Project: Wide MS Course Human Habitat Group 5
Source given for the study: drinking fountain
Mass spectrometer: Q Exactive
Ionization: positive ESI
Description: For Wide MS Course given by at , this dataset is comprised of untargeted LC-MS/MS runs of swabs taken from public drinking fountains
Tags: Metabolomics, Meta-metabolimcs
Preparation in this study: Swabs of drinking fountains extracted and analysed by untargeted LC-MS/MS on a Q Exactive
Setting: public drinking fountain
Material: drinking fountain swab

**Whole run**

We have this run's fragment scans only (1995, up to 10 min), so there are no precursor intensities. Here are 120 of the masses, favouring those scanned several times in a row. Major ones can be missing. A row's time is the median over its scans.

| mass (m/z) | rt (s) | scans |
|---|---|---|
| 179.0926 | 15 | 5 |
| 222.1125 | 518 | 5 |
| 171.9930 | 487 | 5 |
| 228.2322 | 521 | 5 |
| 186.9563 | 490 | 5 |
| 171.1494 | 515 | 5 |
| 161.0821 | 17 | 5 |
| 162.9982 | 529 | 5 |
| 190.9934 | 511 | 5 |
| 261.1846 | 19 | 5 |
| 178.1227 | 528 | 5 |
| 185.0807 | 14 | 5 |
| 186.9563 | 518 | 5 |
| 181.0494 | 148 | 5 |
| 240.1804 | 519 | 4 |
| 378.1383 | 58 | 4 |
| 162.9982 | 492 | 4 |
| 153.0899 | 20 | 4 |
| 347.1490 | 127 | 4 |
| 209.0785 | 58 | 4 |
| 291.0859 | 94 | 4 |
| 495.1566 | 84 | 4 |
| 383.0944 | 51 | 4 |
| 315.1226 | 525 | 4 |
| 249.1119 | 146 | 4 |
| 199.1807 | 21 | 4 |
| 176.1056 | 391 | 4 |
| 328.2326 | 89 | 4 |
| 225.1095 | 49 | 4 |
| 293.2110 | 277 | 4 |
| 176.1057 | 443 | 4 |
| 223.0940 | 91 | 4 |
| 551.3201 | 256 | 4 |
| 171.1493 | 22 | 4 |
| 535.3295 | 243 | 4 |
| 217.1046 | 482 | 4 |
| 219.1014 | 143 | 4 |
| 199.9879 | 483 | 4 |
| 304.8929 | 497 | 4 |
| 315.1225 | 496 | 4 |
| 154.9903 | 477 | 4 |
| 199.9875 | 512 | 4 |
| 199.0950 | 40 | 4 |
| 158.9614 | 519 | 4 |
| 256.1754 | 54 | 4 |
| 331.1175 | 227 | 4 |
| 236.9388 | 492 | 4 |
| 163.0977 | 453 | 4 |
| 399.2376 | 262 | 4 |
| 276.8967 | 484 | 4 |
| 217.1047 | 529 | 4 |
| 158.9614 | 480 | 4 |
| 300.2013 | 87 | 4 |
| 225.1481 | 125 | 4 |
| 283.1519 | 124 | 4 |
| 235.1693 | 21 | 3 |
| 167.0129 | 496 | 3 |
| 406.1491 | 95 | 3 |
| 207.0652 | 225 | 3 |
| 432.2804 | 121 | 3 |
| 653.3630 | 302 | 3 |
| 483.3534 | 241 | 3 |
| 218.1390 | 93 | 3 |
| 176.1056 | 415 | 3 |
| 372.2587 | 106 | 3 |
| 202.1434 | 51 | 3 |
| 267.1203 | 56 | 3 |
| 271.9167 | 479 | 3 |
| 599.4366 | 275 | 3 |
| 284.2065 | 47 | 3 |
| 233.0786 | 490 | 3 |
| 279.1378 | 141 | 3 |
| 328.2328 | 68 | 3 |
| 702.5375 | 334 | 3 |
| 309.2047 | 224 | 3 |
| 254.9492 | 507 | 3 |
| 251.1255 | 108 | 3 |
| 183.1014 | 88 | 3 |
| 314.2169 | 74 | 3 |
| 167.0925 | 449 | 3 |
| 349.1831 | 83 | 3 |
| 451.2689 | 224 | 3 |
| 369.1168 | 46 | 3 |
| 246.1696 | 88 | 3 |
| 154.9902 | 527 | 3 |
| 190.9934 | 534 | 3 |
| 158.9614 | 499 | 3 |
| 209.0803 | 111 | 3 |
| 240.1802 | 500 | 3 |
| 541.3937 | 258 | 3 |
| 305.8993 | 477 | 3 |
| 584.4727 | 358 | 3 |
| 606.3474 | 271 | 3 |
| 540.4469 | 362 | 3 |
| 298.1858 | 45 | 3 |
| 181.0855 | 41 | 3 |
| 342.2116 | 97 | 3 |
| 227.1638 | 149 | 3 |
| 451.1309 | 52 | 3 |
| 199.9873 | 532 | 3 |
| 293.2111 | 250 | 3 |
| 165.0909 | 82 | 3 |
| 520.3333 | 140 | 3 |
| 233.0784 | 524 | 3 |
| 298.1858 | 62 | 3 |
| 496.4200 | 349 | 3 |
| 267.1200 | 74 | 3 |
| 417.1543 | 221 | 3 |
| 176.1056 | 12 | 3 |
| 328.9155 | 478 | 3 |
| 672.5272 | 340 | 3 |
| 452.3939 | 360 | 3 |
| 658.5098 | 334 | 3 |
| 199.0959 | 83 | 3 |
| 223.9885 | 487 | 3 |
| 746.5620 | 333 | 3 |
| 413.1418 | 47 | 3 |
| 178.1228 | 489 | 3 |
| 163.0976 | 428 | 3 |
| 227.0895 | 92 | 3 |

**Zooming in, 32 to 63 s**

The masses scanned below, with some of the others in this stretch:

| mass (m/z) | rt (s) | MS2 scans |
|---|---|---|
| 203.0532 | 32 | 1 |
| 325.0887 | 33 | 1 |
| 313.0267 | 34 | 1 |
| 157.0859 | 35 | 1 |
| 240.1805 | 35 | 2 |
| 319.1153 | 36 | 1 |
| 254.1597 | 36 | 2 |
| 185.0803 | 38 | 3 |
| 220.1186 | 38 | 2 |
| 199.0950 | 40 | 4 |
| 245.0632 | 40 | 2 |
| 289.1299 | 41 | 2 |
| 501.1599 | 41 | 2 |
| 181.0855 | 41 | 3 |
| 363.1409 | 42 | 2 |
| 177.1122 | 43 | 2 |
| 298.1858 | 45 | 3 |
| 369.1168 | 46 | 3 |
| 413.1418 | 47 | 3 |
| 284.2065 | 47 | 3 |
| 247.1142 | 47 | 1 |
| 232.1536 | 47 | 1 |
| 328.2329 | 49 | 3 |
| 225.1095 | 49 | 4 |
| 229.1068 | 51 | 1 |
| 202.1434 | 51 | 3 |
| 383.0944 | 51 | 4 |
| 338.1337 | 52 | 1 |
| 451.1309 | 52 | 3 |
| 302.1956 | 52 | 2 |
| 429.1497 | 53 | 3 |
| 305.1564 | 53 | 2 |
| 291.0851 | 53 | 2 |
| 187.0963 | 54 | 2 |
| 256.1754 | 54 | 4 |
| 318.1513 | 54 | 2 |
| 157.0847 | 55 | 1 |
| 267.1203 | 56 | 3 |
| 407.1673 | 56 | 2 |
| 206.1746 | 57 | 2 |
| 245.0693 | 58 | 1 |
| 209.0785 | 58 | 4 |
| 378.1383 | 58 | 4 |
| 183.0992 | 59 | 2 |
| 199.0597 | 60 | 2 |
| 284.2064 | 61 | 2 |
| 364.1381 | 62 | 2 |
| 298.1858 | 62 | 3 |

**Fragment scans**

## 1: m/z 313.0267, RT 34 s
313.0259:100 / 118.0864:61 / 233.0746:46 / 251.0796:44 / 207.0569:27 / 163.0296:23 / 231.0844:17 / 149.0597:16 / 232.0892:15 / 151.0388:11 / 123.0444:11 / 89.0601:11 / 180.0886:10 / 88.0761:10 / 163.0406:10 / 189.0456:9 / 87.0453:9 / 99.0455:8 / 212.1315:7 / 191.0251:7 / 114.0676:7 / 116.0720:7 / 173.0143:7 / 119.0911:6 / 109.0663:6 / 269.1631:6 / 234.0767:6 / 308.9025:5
By mass alone: 89.0601 C4H9O2+, 88.0761 C4H10NO+. Possible markers: 89.0601 (polyethylene glycol unit). No confident formula. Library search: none.

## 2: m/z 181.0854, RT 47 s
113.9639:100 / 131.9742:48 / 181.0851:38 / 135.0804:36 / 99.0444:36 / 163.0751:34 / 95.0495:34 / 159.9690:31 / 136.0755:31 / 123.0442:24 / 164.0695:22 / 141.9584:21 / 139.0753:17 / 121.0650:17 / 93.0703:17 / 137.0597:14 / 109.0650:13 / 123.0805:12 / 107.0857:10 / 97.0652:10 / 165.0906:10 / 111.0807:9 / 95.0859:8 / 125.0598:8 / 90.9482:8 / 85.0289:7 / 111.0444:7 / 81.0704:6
Tentative composition C10H13O3+. Confidence 0.67.
Fragment ions:
181.0851 C10H13O3+ (precursor)
163.0751 C10H11O2+ (loss of H2O)
139.0753 C8H11O2+ (loss of C2H2O)
137.0597 C8H9O2+ (loss of C2H4O)
135.0804 C9H11O+ (loss of CH2O2)
125.0598 C7H9O2+ (loss of C3H4O)
123.0805 C8H11O+ (loss of C2H2O2)
123.0442 C7H7O2+ (loss of C3H6O)
121.0650 C8H9O+ (loss of C2H4O2)
111.0807 C7H11O+ (loss of C3H2O2)
111.0444 C6H7O2+ (loss of C4H6O)
109.0650 C7H9O+ (loss of C3H4O2)
107.0857 C8H11+ (loss of C2H2O3)
99.0444 C5H7O2+ (loss of C5H6O)
97.0652 C6H9O+ (loss of C4H4O2)
95.0859 C7H11+ (loss of C3H2O3)
95.0495 C6H7O+ (loss of C4H6O2)
93.0703 C7H9+ (loss of C3H4O3)
85.0289 C4H5O2+ (loss of C6H8O)
81.0704 C6H9+

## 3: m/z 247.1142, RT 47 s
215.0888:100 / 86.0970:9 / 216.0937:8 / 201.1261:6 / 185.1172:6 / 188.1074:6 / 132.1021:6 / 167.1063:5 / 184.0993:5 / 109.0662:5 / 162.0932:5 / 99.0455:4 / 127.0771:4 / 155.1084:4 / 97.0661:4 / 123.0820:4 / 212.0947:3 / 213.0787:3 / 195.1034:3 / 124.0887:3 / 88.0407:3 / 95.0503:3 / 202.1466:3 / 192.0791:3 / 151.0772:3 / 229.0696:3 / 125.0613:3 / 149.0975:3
Precursor loses CH4O to 215.0888. No confident formula. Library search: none.

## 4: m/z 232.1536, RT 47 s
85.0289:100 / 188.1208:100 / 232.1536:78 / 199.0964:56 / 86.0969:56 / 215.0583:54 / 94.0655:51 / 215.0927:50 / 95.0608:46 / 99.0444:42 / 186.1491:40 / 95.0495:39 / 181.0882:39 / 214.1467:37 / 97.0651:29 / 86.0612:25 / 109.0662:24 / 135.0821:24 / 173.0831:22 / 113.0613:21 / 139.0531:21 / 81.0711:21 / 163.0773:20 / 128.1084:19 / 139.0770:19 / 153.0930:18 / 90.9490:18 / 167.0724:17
Tentative composition C11H22NO4+.

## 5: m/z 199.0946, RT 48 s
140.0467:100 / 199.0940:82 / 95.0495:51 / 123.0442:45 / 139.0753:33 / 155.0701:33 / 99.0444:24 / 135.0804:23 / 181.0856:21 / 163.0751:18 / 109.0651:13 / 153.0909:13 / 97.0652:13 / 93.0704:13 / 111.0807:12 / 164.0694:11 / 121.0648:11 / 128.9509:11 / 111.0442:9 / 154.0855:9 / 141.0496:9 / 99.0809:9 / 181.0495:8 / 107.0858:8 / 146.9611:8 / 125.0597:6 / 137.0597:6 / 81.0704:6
By mass alone: 155.0701 C8H11O3+, 135.0804 C9H11O+, 125.0597 C7H9O2+, 123.0442 C7H7O2+, 121.0648 C8H9O+, 99.0809 C6H11O+. No confident formula. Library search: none.

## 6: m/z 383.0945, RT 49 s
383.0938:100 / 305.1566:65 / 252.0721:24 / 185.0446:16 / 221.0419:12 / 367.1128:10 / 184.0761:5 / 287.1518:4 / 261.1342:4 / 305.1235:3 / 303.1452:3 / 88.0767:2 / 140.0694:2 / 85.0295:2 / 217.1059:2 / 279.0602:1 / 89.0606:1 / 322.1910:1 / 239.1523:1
Ion formula C15H20NaO10+; adduct and structure open.

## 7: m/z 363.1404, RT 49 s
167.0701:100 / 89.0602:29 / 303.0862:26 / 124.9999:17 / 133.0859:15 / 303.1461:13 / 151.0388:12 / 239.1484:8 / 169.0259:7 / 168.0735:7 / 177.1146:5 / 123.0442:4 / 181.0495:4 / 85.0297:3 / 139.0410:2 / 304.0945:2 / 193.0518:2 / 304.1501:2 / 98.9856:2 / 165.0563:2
Ion C12H28O10P+, likely [M+H]+ of C12H27O10P; structure open. Confidence 0.76.
Fragment ions:
239.1484 C10H23O6+
169.0259 C4H10O5P+
167.0701 C9H11O3+
151.0388 C8H7O3+
124.9999 C2H6O4P+
123.0442 C7H7O2+
89.0602 C4H9O2+
Possible structures for C12H27O10P [M+H]+ (probability):
hexaethylene glycol monophosphate, O=P(O)(O)OCCOCCOCCOCCOCCOCCO, p=36%
something else, p=64%

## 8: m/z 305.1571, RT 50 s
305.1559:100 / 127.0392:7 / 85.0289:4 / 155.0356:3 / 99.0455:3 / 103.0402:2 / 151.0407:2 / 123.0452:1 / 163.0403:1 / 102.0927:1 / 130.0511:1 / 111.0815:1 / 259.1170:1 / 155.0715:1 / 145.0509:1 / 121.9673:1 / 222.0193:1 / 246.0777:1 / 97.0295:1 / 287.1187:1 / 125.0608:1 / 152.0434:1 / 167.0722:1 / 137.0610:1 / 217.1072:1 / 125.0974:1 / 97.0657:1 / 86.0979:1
By mass alone: 85.0289 C4H5O2+. No confident formula. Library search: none.

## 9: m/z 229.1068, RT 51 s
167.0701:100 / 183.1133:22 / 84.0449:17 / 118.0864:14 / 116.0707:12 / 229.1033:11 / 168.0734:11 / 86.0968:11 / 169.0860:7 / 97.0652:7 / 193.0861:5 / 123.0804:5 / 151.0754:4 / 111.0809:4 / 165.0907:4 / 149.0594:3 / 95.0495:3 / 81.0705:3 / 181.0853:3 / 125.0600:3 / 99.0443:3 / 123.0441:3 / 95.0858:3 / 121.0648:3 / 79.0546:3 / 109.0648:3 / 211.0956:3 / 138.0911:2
By mass alone: 118.0864 C5H12NO2+, 97.0652 C6H9O+, 86.0968 C5H12N+, 84.0449 C4H6NO+. Possible markers: 84.0449 (glutamate or glutamine fragment). No confident formula. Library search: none.

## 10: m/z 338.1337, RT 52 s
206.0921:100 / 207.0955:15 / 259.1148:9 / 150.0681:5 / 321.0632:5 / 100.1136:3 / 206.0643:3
Tentative formulas, best first: C16H21FN3O2S+ 0.67; C11H26NNaO7P+ 0.32. If right, neutral C16H20FN3O2S, [M+H]+. Assuming C16H21FN3O2S+: fragments: 206.0921 C10H12N3O2+, 150.0681 C4H9FN3O2+. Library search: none.

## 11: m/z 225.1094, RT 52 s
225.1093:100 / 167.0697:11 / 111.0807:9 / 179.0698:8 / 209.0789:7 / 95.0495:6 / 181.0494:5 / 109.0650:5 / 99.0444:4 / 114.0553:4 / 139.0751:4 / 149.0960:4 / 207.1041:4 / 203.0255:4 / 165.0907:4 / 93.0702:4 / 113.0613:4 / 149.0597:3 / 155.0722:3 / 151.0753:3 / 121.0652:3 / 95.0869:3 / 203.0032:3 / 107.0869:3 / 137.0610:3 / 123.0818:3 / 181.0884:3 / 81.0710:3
Tentative composition C10H18NaO4+. A better scan would help confirm this.

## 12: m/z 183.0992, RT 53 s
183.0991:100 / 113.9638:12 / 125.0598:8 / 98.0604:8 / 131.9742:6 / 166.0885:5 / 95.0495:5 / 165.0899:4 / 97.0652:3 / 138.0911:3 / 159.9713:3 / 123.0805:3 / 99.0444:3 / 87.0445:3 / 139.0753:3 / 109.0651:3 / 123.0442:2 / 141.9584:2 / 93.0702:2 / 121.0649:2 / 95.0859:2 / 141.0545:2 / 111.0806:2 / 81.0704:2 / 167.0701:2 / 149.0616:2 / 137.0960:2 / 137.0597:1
Precursor loses H2O to 165.0899. By mass alone: 138.0911 C8H12NO+, 125.0598 C7H9O2+, 123.0442 C7H7O2+, 111.0806 C7H11O+, 109.0651 C7H9O+, 87.0445 C4H7O2+. No confident formula. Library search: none.

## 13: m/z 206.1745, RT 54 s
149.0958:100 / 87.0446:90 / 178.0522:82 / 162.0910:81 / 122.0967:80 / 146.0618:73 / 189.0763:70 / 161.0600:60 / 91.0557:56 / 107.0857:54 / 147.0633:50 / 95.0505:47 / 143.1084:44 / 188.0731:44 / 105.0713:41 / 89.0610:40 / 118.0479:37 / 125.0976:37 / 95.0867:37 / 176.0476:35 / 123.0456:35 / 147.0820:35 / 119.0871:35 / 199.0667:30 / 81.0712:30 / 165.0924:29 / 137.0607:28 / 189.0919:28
Tentative composition C10H24NO3+. Much of the strong signal is not assigned to this ion.

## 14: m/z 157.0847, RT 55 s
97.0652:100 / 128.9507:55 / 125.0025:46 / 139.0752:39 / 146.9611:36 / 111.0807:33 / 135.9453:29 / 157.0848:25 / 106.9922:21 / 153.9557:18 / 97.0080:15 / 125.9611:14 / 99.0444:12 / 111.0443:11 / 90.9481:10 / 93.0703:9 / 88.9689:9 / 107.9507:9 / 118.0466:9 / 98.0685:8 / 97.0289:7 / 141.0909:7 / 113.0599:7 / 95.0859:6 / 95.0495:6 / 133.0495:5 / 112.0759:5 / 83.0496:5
Precursor loses H2O to 139.0752. By mass alone: 141.0909 C8H13O2+, 113.0599 C6H9O2+, 112.0759 C6H10NO+, 111.0807 C7H11O+, 111.0443 C6H7O2+, 99.0444 C5H7O2+, 97.0652 C6H9O+, 97.0289 C5H5O2+, 95.0859 C7H11+, 95.0495 C6H7O+, 93.0703 C7H9+. No confident formula. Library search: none.

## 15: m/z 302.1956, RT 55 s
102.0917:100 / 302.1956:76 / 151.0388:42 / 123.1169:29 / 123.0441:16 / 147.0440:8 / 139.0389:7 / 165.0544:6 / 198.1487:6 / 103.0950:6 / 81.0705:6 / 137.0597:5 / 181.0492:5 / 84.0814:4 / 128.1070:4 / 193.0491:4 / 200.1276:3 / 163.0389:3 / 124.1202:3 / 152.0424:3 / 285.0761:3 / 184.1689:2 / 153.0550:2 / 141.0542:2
Likely CC1(C)CC(OC(=O)CCC(=O)O)CC(C)(C)N1CCO (C15H27NO5, [M+H]+). Confidence 0.71.
Fragment ions:
302.1956 C15H28NO5+ (precursor)
198.1487 C11H20NO2+
165.0544 C9H9O3+
151.0388 C8H7O3+
147.0440 C9H7O2+
139.0389 C7H7O3+
137.0597 C8H9O2+
128.1070 C7H14NO+
123.1169 C9H15+
123.0441 C7H7O2+
102.0917 C5H12NO+
84.0814 C5H10N+ tetrahydropyridinium (piperidine type)
81.0705 C6H9+
Possible structures for C15H27NO5 [M+H]+ (probability):
CC1(C)CC(OC(=O)CCC(=O)O)CC(C)(C)N1CCO, p=71%
something else, p=29%

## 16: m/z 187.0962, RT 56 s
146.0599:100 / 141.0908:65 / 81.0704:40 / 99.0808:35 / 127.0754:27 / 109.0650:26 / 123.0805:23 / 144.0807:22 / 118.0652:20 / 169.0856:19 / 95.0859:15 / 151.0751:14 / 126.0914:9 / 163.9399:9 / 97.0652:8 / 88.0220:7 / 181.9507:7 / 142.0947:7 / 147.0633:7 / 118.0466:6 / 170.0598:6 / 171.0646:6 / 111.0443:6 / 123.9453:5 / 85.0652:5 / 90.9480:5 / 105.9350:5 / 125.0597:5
Ion C9H15O4+, likely [M+H]+ of C9H14O4; structure open. Confidence 0.83.
Fragment ions:
171.0646 C8H11O4+ (loss of CH4)
169.0856 C9H13O3+ (loss of H2O)
151.0751 C9H11O2+ (loss of 2 H2O)
141.0908 C8H13O2+ (loss of CH2O2)
127.0754 C7H11O2+ (loss of C2H4O2)
125.0597 C7H9O2+ (loss of C2H6O2)
123.0805 C8H11O+ (loss of CH2O2 + H2O)
111.0443 C6H7O2+ (loss of C3H8O2)
109.0650 C7H9O+ (loss of C2H6O3)
99.0808 C6H11O+ (loss of C3H4O3)
97.0652 C6H9O+ (loss of C3H6O3)
95.0859 C7H11+ (loss of C2H4O4)
85.0652 C5H9O+
81.0704 C6H9+

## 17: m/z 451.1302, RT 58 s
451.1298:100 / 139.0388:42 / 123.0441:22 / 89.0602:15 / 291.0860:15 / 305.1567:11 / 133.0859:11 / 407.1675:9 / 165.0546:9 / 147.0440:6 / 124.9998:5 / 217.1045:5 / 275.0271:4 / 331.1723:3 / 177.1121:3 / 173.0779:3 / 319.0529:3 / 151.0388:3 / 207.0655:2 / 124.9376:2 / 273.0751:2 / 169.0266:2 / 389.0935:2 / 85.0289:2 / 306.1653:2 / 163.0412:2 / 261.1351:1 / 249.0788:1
By mass alone: 139.0388 C7H7O3+, 123.0441 C7H7O2+, 89.0602 C4H9O2+. Possible markers: 89.0602 (polyethylene glycol unit). No confident formula. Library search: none.

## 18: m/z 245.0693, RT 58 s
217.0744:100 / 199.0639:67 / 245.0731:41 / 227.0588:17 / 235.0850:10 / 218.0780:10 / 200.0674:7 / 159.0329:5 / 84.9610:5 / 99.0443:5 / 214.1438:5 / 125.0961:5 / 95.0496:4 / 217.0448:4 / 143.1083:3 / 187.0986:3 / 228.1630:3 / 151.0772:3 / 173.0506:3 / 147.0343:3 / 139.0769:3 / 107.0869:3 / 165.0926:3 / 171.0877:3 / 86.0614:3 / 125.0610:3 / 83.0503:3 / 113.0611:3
Reads as metal adduct ion. Confidence 0.85.

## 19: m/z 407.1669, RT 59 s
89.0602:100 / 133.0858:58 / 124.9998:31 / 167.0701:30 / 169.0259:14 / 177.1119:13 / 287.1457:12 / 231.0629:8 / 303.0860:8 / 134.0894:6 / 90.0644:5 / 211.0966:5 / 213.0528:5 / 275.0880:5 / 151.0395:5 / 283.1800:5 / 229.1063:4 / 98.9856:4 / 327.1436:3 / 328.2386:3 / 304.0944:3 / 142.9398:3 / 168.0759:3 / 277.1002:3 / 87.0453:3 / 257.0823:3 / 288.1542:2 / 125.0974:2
Tentative composition C14H32O11P+. Confidence 0.71.
Fragment ions:
275.0880 C8H20O8P+
231.0629 C6H16O7P+
213.0528 C6H14O6P+
211.0966 C11H15O4+
169.0259 C4H10O5P+
167.0701 C9H11O3+
151.0395 C8H7O3+
124.9998 C2H6O4P+
89.0602 C4H9O2+
Possible structures for C14H31O11P [M+H]+ (probability):
O=P(O)(O)OCCOCCOCCOCCOCCOCCOCCO (in silico), p=20%
something else, p=80%

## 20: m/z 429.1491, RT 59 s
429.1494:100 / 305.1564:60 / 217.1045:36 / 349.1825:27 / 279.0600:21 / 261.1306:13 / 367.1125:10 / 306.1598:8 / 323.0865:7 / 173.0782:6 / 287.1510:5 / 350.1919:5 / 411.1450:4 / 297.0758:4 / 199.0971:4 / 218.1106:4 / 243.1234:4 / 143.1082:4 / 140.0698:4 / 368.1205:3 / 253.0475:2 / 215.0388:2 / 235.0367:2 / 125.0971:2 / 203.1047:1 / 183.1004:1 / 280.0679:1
Ion C14H31NaO11P+, likely [M+Na]+ of C14H31O11P; structure open. A better scan would help confirm this. Confidence 0.77.
Fragment ions:
429.1494 C14H31NaO11P+ (precursor)
367.1125 C12H25NaO9P+ (loss of C2H6O2)
349.1825 C14H30NaO8+ (loss of HPO3)
323.0865 C10H21NaO8P+
305.1564 C12H26NaO7+
279.0600 C8H17NaO7P+
261.1306 C10H22NaO6+
243.1234 C12H19O5+
217.1045 C8H18NaO5+
199.0971 C10H15O4+
173.0782 C6H14NaO4+
Possible structures for C14H31O11P [M+Na]+ (probability):
O=P(O)(O)OCCOCCOCCOCCOCCOCCOCCO (in silico), p=16%
something else, p=84%

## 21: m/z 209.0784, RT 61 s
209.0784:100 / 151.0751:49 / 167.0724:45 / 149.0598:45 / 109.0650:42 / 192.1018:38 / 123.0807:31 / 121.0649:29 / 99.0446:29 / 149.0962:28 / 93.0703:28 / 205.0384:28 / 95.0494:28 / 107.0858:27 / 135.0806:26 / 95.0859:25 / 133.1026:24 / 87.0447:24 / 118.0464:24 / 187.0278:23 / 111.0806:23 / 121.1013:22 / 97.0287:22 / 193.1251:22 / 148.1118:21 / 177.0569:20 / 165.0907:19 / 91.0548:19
Comes out with scan 16, and the two masses fit one molecule, C9H14O4, as [M+H]+ there and [M+Na]+ here. The ion is then C9H14NaO4+.

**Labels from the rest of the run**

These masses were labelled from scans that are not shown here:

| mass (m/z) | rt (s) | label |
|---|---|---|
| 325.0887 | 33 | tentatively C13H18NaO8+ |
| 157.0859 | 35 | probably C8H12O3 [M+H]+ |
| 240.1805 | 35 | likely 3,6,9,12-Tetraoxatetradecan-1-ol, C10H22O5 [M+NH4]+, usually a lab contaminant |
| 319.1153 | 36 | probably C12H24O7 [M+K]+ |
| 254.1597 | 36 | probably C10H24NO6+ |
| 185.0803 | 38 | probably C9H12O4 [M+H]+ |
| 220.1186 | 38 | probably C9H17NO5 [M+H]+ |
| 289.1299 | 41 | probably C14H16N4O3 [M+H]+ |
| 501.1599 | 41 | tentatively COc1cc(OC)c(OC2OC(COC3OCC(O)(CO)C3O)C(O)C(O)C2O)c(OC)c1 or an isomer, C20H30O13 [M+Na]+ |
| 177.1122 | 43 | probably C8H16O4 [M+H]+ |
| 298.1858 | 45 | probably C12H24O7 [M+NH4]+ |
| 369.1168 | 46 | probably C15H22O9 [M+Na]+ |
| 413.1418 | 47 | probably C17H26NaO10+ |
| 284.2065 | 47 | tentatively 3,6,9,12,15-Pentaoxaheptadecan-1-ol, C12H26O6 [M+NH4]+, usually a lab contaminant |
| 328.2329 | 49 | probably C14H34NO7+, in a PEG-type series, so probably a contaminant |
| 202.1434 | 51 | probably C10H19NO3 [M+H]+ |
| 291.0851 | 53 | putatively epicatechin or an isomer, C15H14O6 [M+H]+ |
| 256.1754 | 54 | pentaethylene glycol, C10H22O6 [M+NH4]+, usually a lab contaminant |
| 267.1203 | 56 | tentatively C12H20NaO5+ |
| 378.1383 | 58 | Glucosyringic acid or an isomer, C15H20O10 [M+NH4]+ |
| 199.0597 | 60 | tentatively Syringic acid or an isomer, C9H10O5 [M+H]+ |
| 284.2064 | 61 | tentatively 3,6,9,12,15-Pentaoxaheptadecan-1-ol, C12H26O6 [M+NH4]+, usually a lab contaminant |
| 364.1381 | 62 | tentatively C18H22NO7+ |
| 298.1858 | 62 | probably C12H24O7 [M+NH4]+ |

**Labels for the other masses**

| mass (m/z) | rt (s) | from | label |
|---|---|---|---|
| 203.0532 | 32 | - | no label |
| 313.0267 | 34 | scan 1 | no label |
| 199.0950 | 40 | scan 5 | no label |
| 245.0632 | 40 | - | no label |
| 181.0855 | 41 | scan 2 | tentatively C10H13O3+ |
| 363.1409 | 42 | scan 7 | probably C12H27O10P [M+H]+ |
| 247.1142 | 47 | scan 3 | no label |
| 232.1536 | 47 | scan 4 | tentatively C11H22NO4+ |
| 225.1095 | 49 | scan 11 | tentatively C10H18NaO4+ |
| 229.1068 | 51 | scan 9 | no label |
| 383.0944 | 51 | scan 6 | probably C15H20NaO10+ |
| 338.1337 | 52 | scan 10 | no label |
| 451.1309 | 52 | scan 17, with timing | probably [M+2Na-H]+ of the molecule that gives 429.1497 (C14H31O11P) |
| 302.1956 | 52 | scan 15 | likely CC1(C)CC(OC(=O)CCC(=O)O)CC(C)(C)N1CCO, C15H27NO5 [M+H]+, usually a lab contaminant |
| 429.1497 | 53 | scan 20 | probably C14H31O11P [M+Na]+ |
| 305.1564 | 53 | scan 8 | no label |
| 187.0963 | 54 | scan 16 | probably C9H14O4 [M+H]+ |
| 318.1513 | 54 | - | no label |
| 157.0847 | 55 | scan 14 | no label |
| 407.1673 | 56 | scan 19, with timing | probably [M+H]+ of the molecule that gives 429.1497 (C14H31O11P) |
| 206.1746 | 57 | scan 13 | tentatively C10H24NO3+ (the spectrum may be mixed) |
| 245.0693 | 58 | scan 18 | probably a metal adduct ion |
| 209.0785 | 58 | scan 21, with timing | probably [M+Na]+ of the molecule that gives 187.0963 (C9H14O4) |
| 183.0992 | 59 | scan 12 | no label |

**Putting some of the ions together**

- At 53 s, 3 masses probably come from one molecule, C14H31O11P: 429.1497 [M+Na]+, 407.1673 [M+H]+ and 451.1309 [M+2Na-H]+.
- At 54 s, 2 masses probably come from one molecule, C9H14O4: 187.0963 [M+H]+ and 209.0785 [M+Na]+.